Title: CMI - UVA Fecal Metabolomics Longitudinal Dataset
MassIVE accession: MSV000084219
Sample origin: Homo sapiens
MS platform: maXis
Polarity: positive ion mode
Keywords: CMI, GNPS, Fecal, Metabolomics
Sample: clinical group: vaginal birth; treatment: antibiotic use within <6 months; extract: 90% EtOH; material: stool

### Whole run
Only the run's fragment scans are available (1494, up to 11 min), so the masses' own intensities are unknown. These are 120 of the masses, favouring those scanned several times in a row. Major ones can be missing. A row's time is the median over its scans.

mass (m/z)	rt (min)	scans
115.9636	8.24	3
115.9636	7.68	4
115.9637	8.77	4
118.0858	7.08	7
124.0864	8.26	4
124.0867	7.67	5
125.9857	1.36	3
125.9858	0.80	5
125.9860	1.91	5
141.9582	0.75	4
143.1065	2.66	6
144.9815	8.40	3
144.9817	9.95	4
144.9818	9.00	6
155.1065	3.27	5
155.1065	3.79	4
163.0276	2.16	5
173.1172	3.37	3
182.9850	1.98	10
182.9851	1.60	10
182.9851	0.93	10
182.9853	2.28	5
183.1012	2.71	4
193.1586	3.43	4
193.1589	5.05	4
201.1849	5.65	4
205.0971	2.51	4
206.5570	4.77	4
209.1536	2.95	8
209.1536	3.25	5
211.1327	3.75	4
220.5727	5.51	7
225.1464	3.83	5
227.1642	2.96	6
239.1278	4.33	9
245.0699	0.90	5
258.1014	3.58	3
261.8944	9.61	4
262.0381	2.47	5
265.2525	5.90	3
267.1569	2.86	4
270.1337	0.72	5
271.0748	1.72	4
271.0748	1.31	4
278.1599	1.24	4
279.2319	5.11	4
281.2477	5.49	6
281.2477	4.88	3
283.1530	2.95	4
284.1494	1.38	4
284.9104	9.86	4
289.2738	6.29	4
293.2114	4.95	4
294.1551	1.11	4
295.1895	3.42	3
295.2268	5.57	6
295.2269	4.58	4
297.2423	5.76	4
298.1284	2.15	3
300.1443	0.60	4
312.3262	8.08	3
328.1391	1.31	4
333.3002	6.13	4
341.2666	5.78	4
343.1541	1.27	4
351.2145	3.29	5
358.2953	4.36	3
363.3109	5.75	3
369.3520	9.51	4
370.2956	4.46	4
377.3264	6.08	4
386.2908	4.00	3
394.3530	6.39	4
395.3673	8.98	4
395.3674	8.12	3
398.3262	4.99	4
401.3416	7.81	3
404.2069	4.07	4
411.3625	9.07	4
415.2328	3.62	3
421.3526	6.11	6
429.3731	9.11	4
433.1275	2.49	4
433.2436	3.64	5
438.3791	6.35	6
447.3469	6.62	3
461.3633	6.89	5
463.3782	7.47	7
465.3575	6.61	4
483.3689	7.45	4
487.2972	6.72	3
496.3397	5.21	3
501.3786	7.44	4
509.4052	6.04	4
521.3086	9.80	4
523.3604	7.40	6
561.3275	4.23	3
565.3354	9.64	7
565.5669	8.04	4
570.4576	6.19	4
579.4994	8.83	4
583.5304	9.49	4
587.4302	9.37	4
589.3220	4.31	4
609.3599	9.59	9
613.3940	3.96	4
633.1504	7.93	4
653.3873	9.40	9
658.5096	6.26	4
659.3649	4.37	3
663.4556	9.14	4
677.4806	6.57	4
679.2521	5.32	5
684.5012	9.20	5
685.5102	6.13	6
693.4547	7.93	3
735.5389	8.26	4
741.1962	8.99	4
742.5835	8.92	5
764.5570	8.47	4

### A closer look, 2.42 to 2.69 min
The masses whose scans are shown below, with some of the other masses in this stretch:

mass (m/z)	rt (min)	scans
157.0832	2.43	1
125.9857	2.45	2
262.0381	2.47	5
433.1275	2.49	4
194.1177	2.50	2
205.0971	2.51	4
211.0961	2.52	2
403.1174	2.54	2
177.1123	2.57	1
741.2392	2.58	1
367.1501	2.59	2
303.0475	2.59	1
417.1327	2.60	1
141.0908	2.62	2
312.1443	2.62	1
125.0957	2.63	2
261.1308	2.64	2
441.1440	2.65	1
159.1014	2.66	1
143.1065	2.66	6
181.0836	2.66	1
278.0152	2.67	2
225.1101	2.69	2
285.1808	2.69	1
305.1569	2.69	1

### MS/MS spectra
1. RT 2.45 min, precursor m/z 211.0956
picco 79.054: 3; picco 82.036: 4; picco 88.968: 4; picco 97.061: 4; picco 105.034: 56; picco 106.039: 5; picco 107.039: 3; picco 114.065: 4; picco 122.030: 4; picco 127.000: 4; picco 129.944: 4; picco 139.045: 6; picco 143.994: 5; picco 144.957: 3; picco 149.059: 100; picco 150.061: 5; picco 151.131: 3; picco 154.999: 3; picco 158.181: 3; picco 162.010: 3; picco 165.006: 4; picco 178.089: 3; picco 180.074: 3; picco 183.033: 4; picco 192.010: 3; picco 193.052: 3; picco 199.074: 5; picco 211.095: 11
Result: [M+H]+ of C11H14O4; best candidate, uncertain: 2-(2-Hydroxyethoxy)ethyl benzoate, O=C(OCCOCCO)c1ccccc1. A better scan would help confirm this.
Peaks: 211.095 C11H15O4+ (precursor); 149.059 C9H9O2+; 105.034 C7H5O+
Possible structures for C11H14O4 [M+H]+ (probability): 2-(2-Hydroxyethoxy)ethyl benzoate, O=C(OCCOCCO)c1ccccc1, p=0.59; other, p=0.41

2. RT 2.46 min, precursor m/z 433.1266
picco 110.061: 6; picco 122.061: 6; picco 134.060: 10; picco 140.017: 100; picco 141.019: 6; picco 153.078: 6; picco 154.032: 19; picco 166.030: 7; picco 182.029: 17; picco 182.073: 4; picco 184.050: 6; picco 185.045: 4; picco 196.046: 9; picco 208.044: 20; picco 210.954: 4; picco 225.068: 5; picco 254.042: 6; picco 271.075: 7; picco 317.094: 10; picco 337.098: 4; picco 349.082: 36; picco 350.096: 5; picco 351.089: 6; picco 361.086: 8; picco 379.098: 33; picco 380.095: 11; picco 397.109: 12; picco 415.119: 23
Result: Ion C17H25N2O9S+, likely [M+H]+ of C17H24N2O9S; structure open.
Peaks: 349.082 C13H19NO8S+•; 317.094 C16H17N2O3S+; 271.075 C11H15N2O4S+; 182.029 C4H8NO7+; 154.032 C7H8NOS+; 140.017 C6H6NOS+; 134.060 C8H8NO+
Possible structures for C17H24N2O9S [M+H]+ (probability): CC(=O)Nc1ccc(O)c(SCC(NCC(=O)C(O)C(O)C(O)CO)C(=O)O)c1 (in silico), p=0.11; other, p=0.89

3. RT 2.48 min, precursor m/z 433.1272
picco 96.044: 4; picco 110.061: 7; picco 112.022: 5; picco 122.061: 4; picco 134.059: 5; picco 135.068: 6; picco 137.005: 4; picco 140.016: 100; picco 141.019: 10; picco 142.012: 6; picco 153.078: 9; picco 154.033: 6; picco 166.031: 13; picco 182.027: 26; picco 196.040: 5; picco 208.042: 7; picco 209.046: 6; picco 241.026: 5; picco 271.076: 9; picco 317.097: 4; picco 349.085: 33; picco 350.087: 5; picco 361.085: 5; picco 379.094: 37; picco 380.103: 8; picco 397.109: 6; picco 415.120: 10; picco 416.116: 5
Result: Ion C17H25N2O9S+, likely [M+H]+ of C17H24N2O9S; structure open.
Peaks: 379.094 C17H19N2O6S+; 361.085 C17H17N2O5S+; 349.085 C16H17N2O5S+; 271.076 C7H15N2O9+; 208.042 C10H10NO2S+; 182.027 C8H8NO2S+; 166.031 C8H8NOS+; 140.016 C6H6NOS+; 134.059 C8H8NO+; 112.022 C5H6NS+; 96.044 C5H6NO+
Possible structures for C17H24N2O9S [M+H]+ (probability): CC(=O)Nc1ccc(O)c(SCC(NCC(=O)C(O)C(O)C(O)CO)C(=O)O)c1 (in silico), p=0.11; other, p=0.89

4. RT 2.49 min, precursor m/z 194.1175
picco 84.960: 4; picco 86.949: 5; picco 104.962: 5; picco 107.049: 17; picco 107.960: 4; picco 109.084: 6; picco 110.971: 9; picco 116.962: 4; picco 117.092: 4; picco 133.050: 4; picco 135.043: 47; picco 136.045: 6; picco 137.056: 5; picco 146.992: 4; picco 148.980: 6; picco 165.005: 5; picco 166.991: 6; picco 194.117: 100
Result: Ion formula C11H16NO2+; adduct and structure open.
Peaks: 194.117 C11H16NO2+ (precursor); 135.043 C8H7O2+; 107.049 C7H7O+

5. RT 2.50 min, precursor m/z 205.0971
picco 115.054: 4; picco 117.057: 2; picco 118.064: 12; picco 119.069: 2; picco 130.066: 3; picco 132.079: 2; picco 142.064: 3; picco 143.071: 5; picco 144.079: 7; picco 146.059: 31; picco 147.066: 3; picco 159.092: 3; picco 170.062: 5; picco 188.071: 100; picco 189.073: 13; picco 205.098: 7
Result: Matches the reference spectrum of Tryptophan. Formula C11H12N2O2, ion [M+H]+, structure NC(Cc1c[nH]c2ccccc12)C(=O)O. The spectrum does not separate it from O=C(O)CNCc1c[nH]c2ccccc12.
Peaks: 205.098 C11H13N2O2+ (precursor); 159.092 C10H11N2+; 146.059 C9H8NO+; 142.064 C10H8N+; 118.064 C8H8N+; 115.054 C9H7+

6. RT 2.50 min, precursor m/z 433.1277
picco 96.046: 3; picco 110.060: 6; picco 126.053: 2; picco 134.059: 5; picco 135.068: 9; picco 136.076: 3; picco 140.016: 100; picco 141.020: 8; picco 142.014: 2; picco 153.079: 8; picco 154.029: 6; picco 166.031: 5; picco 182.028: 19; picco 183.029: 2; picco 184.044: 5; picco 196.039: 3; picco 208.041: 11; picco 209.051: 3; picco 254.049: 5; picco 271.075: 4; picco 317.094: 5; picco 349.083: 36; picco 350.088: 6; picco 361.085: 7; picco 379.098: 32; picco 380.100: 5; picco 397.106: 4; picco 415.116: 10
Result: Ion C17H25N2O9S+, likely [M+H]+ of C17H24N2O9S; structure open.
Peaks: 415.116 C17H23N2O8S+; 361.085 C17H17N2O5S+; 349.083 C13H19NO8S+•; 254.049 C7H12NO9+; 166.031 C8H8NOS+; 140.016 C6H6NOS+; 134.059 C8H8NO+; 110.060 C6H8NO+
Possible structures for C17H24N2O9S [M+H]+ (probability): CC(=O)Nc1ccc(O)c(SCC(NCC(=O)C(O)C(O)C(O)CO)C(=O)O)c1 (in silico), p=0.11; other, p=0.89

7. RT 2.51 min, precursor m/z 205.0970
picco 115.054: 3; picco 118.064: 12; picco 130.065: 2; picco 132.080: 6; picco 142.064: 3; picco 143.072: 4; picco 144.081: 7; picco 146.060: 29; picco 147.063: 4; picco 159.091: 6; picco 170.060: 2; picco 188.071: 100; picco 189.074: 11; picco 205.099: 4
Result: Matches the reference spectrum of Tryptophan. Formula C11H12N2O2, ion [M+H]+, structure NC(Cc1c[nH]c2ccccc12)C(=O)O. Ambiguous: O=C(O)CNCc1c[nH]c2ccccc12 fits too.
Peaks: 188.071 C11H10NO2+; 170.060 C11H8NO+; 159.091 C10H11N2+; 146.060 C9H8NO+; 144.081 C10H10N+; 142.064 C10H8N+; 132.080 C9H10N+; 130.065 C9H8N+; 118.064 C8H8N+; 115.054 C9H7+

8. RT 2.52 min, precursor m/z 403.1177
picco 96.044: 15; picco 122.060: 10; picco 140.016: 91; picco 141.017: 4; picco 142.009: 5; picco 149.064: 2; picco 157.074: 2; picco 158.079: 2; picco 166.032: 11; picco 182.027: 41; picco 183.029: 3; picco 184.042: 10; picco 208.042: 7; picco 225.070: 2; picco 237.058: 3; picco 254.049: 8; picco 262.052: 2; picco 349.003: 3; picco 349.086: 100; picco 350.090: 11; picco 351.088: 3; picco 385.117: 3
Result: Neutral losses: 3 H2O to 349.086. Small ions: 122.060 C7H8NO+, 96.044 C5H6NO+.

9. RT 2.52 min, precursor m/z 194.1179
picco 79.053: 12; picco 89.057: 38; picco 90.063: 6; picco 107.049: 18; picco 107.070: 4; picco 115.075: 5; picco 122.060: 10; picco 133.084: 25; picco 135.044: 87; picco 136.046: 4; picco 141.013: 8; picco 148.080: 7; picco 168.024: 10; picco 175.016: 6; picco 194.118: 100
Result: Ion formula C11H16NO2+; adduct and structure open.
Peaks: 194.118 C11H16NO2+ (precursor); 135.044 C8H7O2+; 122.060 C7H8NO+; 115.075 C6H11O2+; 107.049 C7H7O+; 79.053 C6H7+
Possible structures for C11H16NO2 [M]+ (probability): (4-carboxyphenyl)methyl-trimethylazanium, C[N+](C)(C)Cc1ccc(C(=O)O)cc1, p=0.15; C[N+](C)(C)CC(=O)c1ccc(O)cc1 (in silico), p=0.07; other, p=0.78

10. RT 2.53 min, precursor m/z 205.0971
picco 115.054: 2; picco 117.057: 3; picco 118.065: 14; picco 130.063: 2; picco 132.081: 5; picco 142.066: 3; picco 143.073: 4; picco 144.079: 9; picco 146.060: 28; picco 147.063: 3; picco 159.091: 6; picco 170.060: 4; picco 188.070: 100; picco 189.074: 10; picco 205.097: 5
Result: Neutral formula C11H12N2O2 ([M+H]+); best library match Tryptophan, SMILES NC(Cc1c[nH]c2ccccc12)C(=O)O. The isomer O=C(O)CNCc1c[nH]c2ccccc12 fits about as well. Compound class: Organoheterocyclic compounds > Indoles and derivatives.
Peaks: 205.097 C11H13N2O2+ (precursor); 188.070 C11H10NO2+; 170.060 C11H8NO+; 159.091 C10H11N2+; 146.060 C9H8NO+; 142.066 C10H8N+; 132.081 C9H10N+; 118.065 C8H8N+; 115.054 C9H7+

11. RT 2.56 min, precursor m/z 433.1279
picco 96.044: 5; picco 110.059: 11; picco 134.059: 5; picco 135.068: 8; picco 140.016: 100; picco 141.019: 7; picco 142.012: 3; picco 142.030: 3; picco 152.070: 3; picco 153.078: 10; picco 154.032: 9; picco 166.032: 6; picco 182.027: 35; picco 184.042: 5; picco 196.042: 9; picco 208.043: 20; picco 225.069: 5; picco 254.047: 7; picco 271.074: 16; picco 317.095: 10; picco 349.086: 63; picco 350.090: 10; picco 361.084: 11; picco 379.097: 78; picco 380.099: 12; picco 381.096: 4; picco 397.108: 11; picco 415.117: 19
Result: Ion C17H25N2O9S+, likely [M+H]+ of C17H24N2O9S; structure open.
Peaks: 415.117 C17H23N2O8S+; 361.084 C17H17N2O5S+; 317.095 C16H17N2O3S+; 271.074 C11H15N2O4S+; 254.047 C11H12NO4S+; 225.069 C10H13N2O2S+; 196.042 C9H10NO2S+; 184.042 C8H10NO2S+; 182.027 C8H8NO2S+; 166.032 C8H8NOS+; 154.032 C7H8NOS+; 153.078 C8H11NO2+•; 140.016 C6H6NOS+; 110.059 C6H8NO+; 96.044 C5H6NO+
Possible structures for C17H24N2O9S [M+H]+ (probability): CC(=O)Nc1ccc(O)c(SCC(NCC(=O)C(O)C(O)C(O)CO)C(=O)O)c1 (in silico), p=0.11; other, p=0.89

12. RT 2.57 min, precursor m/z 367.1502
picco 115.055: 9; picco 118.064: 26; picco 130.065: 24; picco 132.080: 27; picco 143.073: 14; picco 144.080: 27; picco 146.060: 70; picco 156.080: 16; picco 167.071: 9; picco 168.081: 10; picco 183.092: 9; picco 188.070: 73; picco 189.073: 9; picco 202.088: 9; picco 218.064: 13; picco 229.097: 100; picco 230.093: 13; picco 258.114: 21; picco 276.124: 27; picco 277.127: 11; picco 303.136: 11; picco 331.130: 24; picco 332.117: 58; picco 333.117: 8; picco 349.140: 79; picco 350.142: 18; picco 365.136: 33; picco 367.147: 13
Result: Likely 1-beta-D-Glucopyranosyl-L-tryptophan, NC(Cc1cn(C2OC(CO)C(O)C(O)C2O)c2ccccc12)C(=O)O or a close isomer (C17H22N2O7, [M+H]+).
Peaks: 367.147 C17H23N2O7+ (precursor); 349.140 C17H21N2O6+; 230.093 C14H14O3+•; 229.097 C13H13N2O2+; 188.070 C11H10NO2+; 183.092 C12H11N2+; 168.081 C12H10N+; 156.080 C11H10N+; 146.060 C9H8NO+; 144.080 C10H10N+; 143.073 C10H9N+•; 132.080 C9H10N+; 130.065 C9H8N+; 118.064 C8H8N+; 115.055 C9H7+

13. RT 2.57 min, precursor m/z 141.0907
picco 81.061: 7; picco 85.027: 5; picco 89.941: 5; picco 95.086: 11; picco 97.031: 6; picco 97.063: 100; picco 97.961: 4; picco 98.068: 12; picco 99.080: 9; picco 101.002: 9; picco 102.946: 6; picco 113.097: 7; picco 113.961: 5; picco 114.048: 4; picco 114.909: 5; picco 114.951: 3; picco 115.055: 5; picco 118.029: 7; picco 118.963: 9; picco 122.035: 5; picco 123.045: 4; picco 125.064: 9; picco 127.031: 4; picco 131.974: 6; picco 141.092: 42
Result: Ion formula C8H13O2+; adduct and structure open. A better scan would help confirm this.

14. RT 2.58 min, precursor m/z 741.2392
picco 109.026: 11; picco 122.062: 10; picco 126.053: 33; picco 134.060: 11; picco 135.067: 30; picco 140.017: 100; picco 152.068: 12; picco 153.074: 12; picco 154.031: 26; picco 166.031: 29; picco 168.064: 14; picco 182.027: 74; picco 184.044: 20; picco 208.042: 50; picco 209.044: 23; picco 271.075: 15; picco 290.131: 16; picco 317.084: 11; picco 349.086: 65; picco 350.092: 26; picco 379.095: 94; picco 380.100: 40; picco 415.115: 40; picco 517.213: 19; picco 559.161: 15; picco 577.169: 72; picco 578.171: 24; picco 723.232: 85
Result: Not annotated.

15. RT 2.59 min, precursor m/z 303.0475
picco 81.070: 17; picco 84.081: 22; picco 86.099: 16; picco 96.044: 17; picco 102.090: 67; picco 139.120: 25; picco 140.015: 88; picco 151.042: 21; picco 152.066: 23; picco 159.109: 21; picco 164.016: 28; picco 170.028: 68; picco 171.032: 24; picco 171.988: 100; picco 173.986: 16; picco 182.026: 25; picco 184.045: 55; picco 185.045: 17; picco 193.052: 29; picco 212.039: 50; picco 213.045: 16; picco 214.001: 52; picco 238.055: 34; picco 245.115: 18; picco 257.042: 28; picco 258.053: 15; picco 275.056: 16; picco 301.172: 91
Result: Neutral losses: CH2O2 to 257.042. Small ions: 96.044 C5H6NO+, 84.081 C5H10N+, 81.070 C6H9+. Possible markers: 84.081 (lysine or pipecolate immonium).

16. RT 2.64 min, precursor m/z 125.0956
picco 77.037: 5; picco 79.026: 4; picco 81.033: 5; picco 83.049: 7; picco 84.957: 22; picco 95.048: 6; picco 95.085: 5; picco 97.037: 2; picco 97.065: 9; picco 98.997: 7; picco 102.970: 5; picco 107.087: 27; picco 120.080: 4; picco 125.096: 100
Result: Neutral losses: C2H4 to 97.065, CH2O to 95.085, C3H6 to 83.049. Small ions: 97.065 C6H9O+, 95.085 C7H11+, 83.049 C5H7O+, 81.033 C5H5O+.

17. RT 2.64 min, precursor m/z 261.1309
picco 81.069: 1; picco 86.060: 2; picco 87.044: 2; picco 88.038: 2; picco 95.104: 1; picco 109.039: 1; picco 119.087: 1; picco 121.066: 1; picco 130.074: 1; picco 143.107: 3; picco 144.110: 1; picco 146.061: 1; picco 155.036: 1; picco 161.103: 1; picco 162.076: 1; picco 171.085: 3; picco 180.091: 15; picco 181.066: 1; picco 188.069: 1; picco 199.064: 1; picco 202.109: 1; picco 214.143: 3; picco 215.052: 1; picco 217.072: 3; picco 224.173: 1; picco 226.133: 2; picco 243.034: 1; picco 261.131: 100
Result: Ion formula probably C10H22NaO6+. Another ion of the same compound would help confirm this.

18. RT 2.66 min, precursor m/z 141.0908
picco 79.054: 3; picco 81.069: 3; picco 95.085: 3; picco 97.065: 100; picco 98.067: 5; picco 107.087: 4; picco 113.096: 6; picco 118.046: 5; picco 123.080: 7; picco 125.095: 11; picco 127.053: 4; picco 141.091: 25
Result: Ion formula C8H13O2+; adduct and structure open.
Peaks: 141.091 C8H13O2+ (precursor); 123.080 C8H11O+; 113.096 C7H13O+; 97.065 C6H9O+

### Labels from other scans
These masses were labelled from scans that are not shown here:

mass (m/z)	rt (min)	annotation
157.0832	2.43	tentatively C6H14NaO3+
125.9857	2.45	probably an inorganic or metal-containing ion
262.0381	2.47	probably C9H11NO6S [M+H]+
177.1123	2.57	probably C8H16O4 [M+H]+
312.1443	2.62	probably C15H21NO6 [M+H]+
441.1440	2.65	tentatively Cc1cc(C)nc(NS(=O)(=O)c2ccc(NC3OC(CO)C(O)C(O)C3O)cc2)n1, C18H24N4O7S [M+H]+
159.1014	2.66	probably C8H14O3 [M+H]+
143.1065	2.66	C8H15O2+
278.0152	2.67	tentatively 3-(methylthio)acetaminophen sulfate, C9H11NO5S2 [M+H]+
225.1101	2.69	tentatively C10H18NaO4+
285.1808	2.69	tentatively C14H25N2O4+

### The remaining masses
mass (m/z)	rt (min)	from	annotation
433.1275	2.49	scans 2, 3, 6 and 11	probably C17H24N2O9S [M+H]+
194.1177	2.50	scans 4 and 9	C11H16NO2+
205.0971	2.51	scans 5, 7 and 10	putatively Tryptophan or an isomer, C11H12N2O2 [M+H]+
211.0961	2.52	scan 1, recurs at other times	tentatively 2-(2-Hydroxyethoxy)ethyl benzoate, C11H14O4 [M+H]+, usually a lab contaminant (perhaps background, or a peak's tail)
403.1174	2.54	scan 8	no label
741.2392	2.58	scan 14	no label
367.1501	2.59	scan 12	likely 1-beta-D-Glucopyranosyl-L-tryptophan or an isomer, C17H22N2O7 [M+H]+
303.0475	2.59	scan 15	no label
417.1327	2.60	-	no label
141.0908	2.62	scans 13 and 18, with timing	probably [M+H-H2O]+ of the molecule that gives 159.1014 (C8H14O3)
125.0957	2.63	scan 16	no label
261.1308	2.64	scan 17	tentatively C10H22NaO6+
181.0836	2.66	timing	probably [M+Na]+ of the molecule that gives 159.1014 (C8H14O3)
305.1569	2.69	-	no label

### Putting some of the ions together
- At 2.66 min, 3 masses probably come from one molecule, C8H14O3: 159.1014 [M+H]+, 181.0836 [M+Na]+ and 141.0908 [M+H-H2O]+.